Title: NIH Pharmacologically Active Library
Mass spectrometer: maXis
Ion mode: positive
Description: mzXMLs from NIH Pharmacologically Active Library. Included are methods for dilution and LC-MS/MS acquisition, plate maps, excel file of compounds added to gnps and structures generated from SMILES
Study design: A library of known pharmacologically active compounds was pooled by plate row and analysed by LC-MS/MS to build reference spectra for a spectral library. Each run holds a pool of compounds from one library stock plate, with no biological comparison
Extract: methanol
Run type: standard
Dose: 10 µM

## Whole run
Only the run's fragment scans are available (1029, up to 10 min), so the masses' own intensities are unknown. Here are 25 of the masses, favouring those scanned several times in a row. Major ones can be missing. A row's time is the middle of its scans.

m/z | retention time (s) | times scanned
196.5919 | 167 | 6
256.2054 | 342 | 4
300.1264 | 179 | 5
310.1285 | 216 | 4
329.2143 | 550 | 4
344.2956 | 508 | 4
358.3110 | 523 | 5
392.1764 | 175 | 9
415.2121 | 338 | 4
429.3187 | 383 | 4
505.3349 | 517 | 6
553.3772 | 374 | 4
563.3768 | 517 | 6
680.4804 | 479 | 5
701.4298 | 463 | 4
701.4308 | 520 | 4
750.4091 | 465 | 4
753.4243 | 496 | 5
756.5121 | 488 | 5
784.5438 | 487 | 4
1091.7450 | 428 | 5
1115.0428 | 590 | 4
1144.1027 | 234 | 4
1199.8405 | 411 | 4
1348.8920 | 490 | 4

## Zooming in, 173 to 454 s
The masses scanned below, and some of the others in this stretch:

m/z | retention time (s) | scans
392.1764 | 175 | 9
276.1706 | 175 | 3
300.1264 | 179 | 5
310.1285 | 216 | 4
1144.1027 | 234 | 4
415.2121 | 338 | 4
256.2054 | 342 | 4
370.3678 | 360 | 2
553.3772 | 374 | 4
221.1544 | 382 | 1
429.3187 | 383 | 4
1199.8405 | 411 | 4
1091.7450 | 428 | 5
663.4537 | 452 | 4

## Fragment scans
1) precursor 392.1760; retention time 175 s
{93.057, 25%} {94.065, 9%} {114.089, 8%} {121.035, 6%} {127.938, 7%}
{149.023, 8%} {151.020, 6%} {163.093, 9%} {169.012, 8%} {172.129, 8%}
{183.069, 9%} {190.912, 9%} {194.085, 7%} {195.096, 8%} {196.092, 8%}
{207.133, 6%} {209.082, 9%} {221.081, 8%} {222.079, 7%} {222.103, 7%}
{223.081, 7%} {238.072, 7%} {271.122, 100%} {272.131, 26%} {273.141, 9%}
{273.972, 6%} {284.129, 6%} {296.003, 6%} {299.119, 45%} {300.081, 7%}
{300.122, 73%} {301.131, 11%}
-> Linopirdine, O=C1N(c2ccccc2)c2ccccc2C1(Cc1ccncc1)Cc1ccncc1 or a close isomer (C26H21N3O, [M+H]+). Likely class: Indoles and derivatives.
Chance of each structure for C26H21N3O [M+H]+:
- Linopirdine, O=C1N(c2ccccc2)c2ccccc2C1(Cc1ccncc1)Cc1ccncc1, p=13%
- not listed, p=87%

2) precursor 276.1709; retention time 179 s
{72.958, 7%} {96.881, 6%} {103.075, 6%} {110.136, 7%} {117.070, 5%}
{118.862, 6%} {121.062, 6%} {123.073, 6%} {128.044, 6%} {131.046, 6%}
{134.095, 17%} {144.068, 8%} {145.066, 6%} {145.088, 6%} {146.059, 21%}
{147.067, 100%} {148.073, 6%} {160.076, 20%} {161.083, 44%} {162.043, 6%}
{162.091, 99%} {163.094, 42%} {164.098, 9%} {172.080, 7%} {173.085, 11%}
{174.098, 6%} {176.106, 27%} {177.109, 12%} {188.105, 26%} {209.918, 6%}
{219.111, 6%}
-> C15H22N3O2+; most likely C15H21N3O2 as [M+H]+. No structure assigned. Likely class: Indoles and derivatives.
Chance of each structure for C15H21N3O2 [M+H]+:
- Physostigmine, CNC(=O)Oc1ccc2c(c1)C1(C)CCN(C)C1N2C, p=13%
- not listed, p=87%

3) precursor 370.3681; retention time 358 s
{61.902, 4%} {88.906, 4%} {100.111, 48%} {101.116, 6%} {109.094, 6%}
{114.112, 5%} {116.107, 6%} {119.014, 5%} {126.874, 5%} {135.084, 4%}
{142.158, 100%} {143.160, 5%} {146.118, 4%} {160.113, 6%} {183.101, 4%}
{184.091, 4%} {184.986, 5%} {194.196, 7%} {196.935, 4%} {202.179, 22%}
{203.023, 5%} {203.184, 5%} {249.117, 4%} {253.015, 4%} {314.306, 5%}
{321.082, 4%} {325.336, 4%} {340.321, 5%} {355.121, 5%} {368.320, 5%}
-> C23H48NO2+; most likely C23H47NO2 as [M+H]+. No structure assigned.
Chance of each structure for C23H47NO2 [M+H]+:
- CCCCCCCCCCCCOC(=O)CCN(CCCC)CCCC (in silico), p=15%
- not listed, p=85%

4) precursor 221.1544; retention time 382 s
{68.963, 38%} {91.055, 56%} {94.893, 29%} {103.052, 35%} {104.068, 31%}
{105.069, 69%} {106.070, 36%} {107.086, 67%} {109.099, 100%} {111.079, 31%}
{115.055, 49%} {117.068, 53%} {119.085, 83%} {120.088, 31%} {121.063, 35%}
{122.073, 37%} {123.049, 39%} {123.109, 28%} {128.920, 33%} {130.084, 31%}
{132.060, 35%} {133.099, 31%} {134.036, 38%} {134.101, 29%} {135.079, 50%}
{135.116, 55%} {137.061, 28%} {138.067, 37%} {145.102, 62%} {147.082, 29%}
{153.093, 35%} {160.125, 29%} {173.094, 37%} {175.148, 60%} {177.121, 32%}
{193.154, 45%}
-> Composition C14H21O2+; not identified further.

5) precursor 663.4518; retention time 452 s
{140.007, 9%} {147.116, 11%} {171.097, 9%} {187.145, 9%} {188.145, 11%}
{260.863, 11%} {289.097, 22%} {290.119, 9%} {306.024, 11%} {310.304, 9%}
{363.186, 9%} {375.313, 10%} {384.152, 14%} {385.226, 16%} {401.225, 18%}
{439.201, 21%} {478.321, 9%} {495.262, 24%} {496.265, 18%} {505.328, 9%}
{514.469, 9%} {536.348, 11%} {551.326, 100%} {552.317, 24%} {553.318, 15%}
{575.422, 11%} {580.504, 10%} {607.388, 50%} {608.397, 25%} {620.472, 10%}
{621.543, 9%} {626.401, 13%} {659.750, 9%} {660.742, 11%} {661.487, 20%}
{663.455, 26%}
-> Composition C42H64O4P+; not identified further.
Chance of each structure for C42H63O4P [M+H]+:
- Tris(2,4-di-tert-butylphenyl)phosphate, CC(C)(C)c1ccc(OP(=O)(Oc2ccc(C(C)(C)C)cc2C(C)(C)C)Oc2ccc(C(C)(C)C)cc2C(C)(C)C)c(C(C)(C)C)c1, p=21%
- tris(2,6-ditert-butylphenyl) phosphate, CC(C)(C)c1cccc(C(C)(C)C)c1OP(=O)(Oc1c(C(C)(C)C)cccc1C(C)(C)C)Oc1c(C(C)(C)C)cccc1C(C)(C)C, p=4%
- not listed, p=75%

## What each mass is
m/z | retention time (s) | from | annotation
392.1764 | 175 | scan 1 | Linopirdine or an isomer, C26H21N3O [M+H]+
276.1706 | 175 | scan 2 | probably C15H21N3O2 [M+H]+
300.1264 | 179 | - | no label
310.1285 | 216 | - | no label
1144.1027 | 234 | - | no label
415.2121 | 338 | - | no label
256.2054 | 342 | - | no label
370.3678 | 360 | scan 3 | probably C23H47NO2 [M+H]+
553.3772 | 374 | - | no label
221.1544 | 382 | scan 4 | C14H21O2+
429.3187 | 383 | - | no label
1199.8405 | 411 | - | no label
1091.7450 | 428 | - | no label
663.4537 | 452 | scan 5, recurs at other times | C42H64O4P+ (perhaps background, or a peak's tail)